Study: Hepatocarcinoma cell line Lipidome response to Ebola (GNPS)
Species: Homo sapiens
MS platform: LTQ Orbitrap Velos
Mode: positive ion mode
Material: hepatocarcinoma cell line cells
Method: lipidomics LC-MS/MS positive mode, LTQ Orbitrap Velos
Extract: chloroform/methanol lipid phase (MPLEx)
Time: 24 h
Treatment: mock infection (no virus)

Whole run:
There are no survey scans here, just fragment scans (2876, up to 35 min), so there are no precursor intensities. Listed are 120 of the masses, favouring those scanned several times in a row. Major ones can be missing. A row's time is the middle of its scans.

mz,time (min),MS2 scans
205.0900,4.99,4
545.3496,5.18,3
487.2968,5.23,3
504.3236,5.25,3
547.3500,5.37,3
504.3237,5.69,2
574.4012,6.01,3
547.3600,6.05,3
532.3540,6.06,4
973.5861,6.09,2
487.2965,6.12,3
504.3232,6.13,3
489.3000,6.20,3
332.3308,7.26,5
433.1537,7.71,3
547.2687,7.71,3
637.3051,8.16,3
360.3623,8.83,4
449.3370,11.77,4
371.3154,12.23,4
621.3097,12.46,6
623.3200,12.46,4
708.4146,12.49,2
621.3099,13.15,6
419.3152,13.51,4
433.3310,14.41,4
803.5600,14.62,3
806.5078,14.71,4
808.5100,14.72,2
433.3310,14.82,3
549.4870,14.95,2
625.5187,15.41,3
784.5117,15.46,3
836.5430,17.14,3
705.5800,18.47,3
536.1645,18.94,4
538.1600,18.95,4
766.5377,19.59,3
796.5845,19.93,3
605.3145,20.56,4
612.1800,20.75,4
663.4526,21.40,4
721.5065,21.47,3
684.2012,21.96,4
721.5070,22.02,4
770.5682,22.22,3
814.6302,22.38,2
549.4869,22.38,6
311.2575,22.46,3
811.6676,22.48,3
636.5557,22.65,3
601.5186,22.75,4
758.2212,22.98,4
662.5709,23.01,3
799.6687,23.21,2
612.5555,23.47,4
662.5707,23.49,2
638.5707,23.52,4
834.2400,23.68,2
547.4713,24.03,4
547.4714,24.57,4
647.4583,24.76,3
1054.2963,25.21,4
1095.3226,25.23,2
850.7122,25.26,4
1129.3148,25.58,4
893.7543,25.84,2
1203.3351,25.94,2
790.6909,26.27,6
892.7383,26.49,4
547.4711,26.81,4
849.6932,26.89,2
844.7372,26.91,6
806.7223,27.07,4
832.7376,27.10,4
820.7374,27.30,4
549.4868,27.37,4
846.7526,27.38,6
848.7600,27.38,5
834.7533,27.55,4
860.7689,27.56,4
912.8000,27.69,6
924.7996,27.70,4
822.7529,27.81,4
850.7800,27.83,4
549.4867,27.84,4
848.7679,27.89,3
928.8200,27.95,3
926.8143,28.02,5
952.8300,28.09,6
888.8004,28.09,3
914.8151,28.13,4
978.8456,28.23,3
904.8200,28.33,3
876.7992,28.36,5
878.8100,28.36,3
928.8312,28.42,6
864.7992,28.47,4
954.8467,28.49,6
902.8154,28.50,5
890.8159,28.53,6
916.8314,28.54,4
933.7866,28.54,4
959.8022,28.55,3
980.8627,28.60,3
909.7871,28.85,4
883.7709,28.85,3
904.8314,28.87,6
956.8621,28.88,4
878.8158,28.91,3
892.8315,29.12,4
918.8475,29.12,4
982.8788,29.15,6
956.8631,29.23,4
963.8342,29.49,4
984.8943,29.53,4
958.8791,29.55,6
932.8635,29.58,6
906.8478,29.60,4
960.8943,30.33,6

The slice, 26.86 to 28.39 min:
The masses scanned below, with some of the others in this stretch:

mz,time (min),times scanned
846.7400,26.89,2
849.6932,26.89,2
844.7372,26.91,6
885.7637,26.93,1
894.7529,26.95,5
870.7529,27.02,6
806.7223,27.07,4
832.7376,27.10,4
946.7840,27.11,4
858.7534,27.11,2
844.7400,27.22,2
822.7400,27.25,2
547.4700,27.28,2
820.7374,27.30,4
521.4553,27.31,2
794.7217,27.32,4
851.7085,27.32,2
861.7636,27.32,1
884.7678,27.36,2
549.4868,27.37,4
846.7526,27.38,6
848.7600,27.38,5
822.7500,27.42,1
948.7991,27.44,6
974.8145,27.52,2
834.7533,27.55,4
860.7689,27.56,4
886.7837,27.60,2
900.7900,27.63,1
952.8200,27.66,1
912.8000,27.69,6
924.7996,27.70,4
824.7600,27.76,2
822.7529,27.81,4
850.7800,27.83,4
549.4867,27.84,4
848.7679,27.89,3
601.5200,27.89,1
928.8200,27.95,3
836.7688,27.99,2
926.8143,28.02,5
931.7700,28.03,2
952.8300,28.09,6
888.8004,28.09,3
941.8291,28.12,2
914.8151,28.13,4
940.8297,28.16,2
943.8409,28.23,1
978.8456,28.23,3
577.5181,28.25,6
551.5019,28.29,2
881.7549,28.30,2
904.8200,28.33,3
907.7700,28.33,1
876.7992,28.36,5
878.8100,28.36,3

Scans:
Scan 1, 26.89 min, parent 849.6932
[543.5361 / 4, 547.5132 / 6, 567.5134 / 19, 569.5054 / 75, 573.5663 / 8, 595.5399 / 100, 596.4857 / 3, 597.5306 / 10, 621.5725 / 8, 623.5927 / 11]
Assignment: Ion formula probably C53H94NaO6+.
Annotated peaks: 543.5361 C34H71O4+; 595.5399 C39H72NaO2+

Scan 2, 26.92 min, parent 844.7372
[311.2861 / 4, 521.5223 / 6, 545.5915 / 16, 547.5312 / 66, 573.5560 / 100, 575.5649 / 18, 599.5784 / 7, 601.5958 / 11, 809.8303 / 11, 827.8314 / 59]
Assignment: Ion formula probably C53H98NO6+. A better scan would help confirm this.

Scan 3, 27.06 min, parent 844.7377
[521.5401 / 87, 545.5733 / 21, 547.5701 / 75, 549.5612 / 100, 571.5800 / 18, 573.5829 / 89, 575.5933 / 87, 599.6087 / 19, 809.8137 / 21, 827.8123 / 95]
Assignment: Ion formula probably C53H98NO6+. A better scan would help confirm this.

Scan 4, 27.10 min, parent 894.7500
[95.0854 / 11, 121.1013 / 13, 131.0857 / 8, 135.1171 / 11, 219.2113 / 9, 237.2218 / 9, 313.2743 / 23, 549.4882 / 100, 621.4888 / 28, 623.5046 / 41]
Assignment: [M+NH4]+ of TG 54:7, C57H96O6 (rule-based lipid annotation).
Annotated peaks: 95.0854 C7H11+; 121.1013 C9H13+; 131.0857 C10H11+; 135.1171 C10H15+; 219.2113 C16H27+; 237.2218 C16H29O+; 313.2743 C19H37O3+; 549.4882 C35H65O4+; 621.4888 C41H65O4+; 623.5046 C41H67O4+

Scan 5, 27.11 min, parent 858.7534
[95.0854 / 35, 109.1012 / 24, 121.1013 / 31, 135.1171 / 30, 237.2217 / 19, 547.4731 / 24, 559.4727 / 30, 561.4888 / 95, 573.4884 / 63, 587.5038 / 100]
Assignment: [M+NH4]+ of TG 51:4, C54H96O6 (rule-based lipid annotation).
Annotated peaks: 95.0854 C7H11+; 109.1012 C8H13+; 121.1013 C9H13+; 135.1171 C10H15+; 237.2217 C16H29O+; 547.4731 C35H63O4+; 559.4727 C36H63O4+; 561.4888 C36H65O4+; 573.4884 C37H65O4+; 587.5038 C38H67O4+

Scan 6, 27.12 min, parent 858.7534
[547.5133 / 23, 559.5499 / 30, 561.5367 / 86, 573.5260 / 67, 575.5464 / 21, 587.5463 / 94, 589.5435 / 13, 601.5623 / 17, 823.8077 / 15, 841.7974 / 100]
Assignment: Ion formula probably C54H100NO6+. A better scan would help confirm this.

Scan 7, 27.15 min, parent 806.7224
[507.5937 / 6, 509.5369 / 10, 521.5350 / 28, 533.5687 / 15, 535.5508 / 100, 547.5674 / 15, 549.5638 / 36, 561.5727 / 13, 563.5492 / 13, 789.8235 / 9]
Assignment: Ion formula probably C50H96NO6+.

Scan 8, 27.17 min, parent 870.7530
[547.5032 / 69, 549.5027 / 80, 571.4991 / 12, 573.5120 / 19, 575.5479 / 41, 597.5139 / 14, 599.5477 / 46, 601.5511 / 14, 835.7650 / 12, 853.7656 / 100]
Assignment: Ion formula probably C55H100NO6+.

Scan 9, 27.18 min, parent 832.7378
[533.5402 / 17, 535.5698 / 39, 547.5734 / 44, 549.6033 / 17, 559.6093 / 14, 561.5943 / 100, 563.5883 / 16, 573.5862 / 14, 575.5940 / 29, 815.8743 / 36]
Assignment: Ion formula probably C52H98NO6+. A better scan would help confirm this.

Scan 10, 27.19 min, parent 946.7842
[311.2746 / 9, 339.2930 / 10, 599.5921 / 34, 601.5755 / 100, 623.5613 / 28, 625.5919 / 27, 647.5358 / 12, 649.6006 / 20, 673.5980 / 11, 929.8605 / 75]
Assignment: Ion C61H104NO6+, likely [M+NH4]+ of C61H100O6; structure open. (p = 0.79).
Annotated peaks: 311.2746 C23H35+; 601.5755 C37H77O5+; 623.5613 C39H75O5+; 625.5919 C43H77O2+; 673.5980 C43H79NO4+•

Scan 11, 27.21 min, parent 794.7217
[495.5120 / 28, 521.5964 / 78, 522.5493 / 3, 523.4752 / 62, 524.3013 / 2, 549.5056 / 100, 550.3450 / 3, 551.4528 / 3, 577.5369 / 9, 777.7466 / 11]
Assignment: Ion formula probably C49H96NO6+.

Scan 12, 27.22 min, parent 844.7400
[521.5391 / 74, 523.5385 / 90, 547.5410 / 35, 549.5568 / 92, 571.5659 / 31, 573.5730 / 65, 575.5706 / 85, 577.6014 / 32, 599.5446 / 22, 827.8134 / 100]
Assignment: Ion formula probably C53H98NO6+.

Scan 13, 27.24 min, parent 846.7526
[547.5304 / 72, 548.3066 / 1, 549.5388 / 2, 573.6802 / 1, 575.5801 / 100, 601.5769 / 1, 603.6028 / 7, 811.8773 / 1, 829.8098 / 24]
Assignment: Ion formula probably C53H100NO6+.

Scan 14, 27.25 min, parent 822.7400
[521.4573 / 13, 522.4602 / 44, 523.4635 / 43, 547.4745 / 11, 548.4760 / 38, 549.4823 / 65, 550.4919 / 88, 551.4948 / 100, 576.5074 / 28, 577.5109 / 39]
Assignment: No formula scored well. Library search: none.

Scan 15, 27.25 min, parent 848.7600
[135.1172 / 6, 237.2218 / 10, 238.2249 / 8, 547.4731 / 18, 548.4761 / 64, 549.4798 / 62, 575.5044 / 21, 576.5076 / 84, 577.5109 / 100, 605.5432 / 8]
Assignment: Ion formula probably C53H100NO6+. What was isolated is the M+2 isotope of that ion.

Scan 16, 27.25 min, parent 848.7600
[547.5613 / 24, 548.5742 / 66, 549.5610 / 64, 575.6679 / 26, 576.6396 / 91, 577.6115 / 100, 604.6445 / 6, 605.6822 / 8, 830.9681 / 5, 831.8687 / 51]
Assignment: The ion is C53H100NO6+. What was isolated is the M+2 isotope of that ion.

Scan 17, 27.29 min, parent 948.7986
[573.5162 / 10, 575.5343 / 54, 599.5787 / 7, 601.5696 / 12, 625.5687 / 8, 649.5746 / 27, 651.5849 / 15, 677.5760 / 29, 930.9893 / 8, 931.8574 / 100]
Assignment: Ion formula probably C61H106NO6+.

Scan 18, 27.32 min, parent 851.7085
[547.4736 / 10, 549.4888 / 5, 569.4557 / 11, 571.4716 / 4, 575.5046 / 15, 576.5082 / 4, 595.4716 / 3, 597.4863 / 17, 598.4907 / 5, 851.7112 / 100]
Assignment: Ion C53H96NaO6+, likely [M+Na]+ of C53H96O6; structure open. (p = 0.95). Class: Glycerolipids.
Annotated peaks: 547.4736 C35H63O4+; 549.4888 C35H65O4+; 575.5046 C37H67O4+; 595.4716 C37H64NaO4+; 851.7112 C53H96NaO6+ (precursor)

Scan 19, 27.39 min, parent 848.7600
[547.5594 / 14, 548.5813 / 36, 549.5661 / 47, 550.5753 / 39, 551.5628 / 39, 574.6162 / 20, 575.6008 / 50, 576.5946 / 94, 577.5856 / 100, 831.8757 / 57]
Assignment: Ion formula probably C53H100NO6+. What was isolated is the M+2 isotope of that ion.

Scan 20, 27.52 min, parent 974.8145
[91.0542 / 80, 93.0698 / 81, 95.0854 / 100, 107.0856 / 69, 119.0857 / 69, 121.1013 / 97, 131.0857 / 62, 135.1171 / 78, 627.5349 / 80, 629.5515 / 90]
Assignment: The ion is C63H108NO6+. (p = 1.00).
Annotated peaks: 91.0542 C7H7+; 93.0698 C7H9+; 95.0854 C7H11+; 107.0856 C8H11+; 119.0857 C9H11+; 121.1013 C9H13+; 131.0857 C10H11+; 135.1171 C10H15+; 627.5349 C41H71O4+; 629.5515 C41H73O4+

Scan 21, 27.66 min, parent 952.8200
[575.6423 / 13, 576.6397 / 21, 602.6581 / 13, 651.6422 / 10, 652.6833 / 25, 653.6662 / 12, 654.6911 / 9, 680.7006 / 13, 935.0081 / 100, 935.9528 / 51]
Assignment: Ion formula probably C61H108NO6+. What was isolated is the M+2 isotope of that ion.

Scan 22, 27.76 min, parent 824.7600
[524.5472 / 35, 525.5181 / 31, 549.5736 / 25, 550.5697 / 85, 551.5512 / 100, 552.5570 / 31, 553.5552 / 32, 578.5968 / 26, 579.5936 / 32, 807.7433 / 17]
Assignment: The ion is C51H100NO6+. What was isolated is the M+2 isotope of that ion.

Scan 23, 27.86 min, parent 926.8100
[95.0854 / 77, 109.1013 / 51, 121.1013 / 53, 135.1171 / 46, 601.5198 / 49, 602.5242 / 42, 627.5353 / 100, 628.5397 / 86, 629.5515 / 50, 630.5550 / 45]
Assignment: Ion formula probably C59H108NO6+.
Annotated peaks: 95.0854 C7H11+; 109.1013 C8H13+; 121.1013 C9H13+; 135.1171 C10H15+; 601.5198 C39H69O4+; 627.5353 C41H71O4+; 629.5515 C41H73O4+

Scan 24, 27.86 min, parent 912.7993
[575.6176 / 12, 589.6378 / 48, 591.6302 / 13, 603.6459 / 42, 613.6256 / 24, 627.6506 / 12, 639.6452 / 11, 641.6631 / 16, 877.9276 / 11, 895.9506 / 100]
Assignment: Ion formula probably C58H106NO6+.

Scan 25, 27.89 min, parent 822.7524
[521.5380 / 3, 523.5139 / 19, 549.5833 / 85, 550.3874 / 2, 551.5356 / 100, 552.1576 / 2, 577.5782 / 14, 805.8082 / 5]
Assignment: Ion formula probably C51H100NO6+.

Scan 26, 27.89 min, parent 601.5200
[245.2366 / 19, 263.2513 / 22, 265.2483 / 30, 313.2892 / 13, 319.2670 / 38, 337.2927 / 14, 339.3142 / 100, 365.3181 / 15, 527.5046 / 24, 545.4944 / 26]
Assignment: Ion formula probably C39H69O4+. A better scan would help confirm this. Some main peaks are unassigned, so the spectrum may be mixed.

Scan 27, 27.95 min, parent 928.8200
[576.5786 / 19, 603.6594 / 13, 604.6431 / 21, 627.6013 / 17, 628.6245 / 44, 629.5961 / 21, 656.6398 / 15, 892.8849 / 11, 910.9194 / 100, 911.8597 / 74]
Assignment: Ion formula probably C59H108NO6+. What was isolated is the M+2 isotope of that ion.

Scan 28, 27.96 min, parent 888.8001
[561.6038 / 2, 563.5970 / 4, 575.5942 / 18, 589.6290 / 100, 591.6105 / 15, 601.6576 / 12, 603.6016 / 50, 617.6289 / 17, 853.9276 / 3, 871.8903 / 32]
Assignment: Ion formula probably C56H106NO6+. A better scan would help confirm this.

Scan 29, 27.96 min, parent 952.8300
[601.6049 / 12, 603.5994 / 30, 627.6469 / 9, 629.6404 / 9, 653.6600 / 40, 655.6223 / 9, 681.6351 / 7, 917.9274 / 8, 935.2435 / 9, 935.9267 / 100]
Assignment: Ion formula probably C61H110NO6+. Some main peaks are unassigned, so the spectrum may be mixed.

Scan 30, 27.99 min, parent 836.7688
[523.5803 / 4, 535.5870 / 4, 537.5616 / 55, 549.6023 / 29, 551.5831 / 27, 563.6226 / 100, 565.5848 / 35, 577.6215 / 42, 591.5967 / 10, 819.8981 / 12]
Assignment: Ion formula probably C52H102NO6+. A better scan would help confirm this.

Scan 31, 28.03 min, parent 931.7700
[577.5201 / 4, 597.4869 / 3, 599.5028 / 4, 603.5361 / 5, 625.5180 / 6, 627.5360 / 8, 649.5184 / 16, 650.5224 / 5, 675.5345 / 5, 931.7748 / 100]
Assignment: Ion C59H104NaO6+, likely [M+Na]+ of C59H104O6; structure open. (p = 0.94).
Annotated peaks: 577.5201 C37H69O4+; 603.5361 C39H71O4+; 627.5360 C41H71O4+; 675.5345 C43H72NaO4+; 931.7748 C59H104NaO6+ (precursor)

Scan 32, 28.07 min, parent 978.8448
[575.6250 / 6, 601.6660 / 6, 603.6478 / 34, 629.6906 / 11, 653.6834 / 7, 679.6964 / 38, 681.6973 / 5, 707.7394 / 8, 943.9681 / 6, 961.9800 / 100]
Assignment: Ion formula probably C63H112NO6+. A better scan would help confirm this. Some main peaks are unassigned, so the spectrum may be mixed.

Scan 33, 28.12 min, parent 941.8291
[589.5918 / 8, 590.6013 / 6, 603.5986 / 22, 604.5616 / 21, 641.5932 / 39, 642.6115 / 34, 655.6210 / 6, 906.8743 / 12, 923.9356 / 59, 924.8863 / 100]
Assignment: Ion formula probably C60H110NO6+. What was isolated is the M+1 isotope of that ion.

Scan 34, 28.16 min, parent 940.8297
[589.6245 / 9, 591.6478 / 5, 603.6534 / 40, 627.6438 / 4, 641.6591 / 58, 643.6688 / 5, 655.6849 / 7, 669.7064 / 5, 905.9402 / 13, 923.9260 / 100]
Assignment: Ion formula probably C60H110NO6+. A better scan would help confirm this. Some main peaks are unassigned, so the spectrum may be mixed.

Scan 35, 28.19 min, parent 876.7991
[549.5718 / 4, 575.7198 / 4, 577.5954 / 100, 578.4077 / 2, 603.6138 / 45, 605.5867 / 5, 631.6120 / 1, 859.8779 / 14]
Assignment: Ion formula probably C55H106NO6+. A better scan would help confirm this.

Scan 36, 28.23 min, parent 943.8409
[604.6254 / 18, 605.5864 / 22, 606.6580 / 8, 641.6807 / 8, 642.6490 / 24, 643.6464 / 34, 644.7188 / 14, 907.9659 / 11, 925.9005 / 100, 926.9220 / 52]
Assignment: Ion formula probably C59H111N2O6+. This ion alone may not settle the call. Some main peaks are unassigned, so the spectrum may be mixed.

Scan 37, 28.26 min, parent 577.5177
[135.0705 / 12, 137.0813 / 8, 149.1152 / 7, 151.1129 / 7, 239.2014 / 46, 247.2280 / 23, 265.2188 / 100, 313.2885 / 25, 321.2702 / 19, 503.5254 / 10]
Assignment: Ion formula probably C37H69O4+.

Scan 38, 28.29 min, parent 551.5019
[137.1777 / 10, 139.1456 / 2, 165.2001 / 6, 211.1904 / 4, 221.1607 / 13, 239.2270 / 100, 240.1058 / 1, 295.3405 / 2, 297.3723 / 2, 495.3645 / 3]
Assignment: Ion formula probably C35H67O4+. A better scan would help confirm this.

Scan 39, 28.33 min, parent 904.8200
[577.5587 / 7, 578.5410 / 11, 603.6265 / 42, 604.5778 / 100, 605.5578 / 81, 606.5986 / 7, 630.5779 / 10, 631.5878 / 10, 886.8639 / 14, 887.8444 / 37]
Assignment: Ion formula probably C57H108NO6+. What was isolated is the M+2 isotope of that ion.

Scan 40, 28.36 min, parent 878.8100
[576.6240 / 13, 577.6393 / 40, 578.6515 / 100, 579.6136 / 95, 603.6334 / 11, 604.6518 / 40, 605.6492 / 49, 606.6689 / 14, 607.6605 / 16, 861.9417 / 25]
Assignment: Ion formula probably C55H106NO6+. What was isolated is the M+2 isotope of that ion.

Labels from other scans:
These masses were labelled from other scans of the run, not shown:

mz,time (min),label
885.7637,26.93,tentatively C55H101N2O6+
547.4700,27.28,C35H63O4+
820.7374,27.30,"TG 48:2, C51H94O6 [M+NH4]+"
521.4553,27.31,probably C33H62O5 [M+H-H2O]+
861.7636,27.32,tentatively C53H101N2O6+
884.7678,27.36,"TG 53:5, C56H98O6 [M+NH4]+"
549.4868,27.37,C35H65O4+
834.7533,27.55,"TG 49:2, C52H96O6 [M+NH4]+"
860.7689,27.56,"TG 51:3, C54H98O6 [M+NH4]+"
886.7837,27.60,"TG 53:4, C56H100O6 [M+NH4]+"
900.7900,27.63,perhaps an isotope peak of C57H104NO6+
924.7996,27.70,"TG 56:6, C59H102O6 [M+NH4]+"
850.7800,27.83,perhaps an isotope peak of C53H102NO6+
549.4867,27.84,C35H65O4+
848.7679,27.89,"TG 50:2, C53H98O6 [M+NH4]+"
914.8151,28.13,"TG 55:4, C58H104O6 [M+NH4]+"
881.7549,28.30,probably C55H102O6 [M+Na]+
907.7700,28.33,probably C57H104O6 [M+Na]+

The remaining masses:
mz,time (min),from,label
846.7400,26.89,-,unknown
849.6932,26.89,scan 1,tentatively C53H94NaO6+
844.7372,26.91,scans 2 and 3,tentatively C53H98NO6+
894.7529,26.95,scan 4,"TG 54:7, C57H96O6 [M+NH4]+"
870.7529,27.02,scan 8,tentatively C55H100NO6+
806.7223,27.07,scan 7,tentatively C50H96NO6+
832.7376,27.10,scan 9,tentatively C52H98NO6+
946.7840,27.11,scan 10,probably C61H100O6 [M+NH4]+
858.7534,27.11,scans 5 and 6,"TG 51:4, C54H96O6 [M+NH4]+"
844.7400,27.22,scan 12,tentatively C53H98NO6+
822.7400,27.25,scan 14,unknown
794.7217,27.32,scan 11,tentatively C49H96NO6+
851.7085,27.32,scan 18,probably C53H96O6 [M+Na]+
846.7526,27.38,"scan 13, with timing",probably [M+NH4]+ of the molecule that gives 851.7085 (C53H96O6)
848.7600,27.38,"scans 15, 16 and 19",perhaps an isotope peak of C53H100NO6+
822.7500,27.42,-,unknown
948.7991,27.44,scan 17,tentatively C61H106NO6+
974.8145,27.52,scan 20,C63H108NO6+
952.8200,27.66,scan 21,perhaps an isotope peak of C61H108NO6+
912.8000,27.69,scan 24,tentatively C58H106NO6+
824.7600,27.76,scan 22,perhaps an isotope peak of C51H100NO6+
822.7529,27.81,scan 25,tentatively C51H100NO6+
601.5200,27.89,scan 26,tentatively C39H69O4+ (the spectrum may be mixed)
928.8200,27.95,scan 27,perhaps an isotope peak of C59H108NO6+
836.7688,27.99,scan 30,tentatively C52H102NO6+
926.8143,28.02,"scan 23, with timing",probably [M+NH4]+ of the molecule that gives 931.7700 (C59H104O6)
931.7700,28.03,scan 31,probably C59H104O6 [M+Na]+
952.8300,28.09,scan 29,tentatively C61H110NO6+ (the spectrum may be mixed)
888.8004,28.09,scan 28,tentatively C56H106NO6+
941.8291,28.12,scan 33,perhaps an isotope peak of C60H110NO6+
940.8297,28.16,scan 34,tentatively C60H110NO6+ (the spectrum may be mixed)
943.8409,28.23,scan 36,tentatively C59H111N2O6+ (the spectrum may be mixed)
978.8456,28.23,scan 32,tentatively C63H112NO6+ (the spectrum may be mixed)
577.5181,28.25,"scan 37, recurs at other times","tentatively C37H69O4+ (perhaps background, or a peak's tail)"
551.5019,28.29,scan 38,tentatively C35H67O4+
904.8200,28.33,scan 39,perhaps an isotope peak of C57H108NO6+
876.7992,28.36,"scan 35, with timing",probably [M+NH4]+ of the molecule that gives 881.7549 (C55H102O6)
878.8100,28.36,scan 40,perhaps an isotope peak of C55H106NO6+

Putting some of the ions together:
- At 27.32 min, 2 masses probably come from one molecule, C53H96O6: 851.7085 [M+Na]+ and 846.7526 [M+NH4]+.
- At 28.03 min, 2 masses probably come from one molecule, C59H104O6: 931.7700 [M+Na]+ and 926.8143 [M+NH4]+.
- At 28.30 min, 2 masses probably come from one molecule, C55H102O6: 881.7549 [M+Na]+ and 876.7992 [M+NH4]+.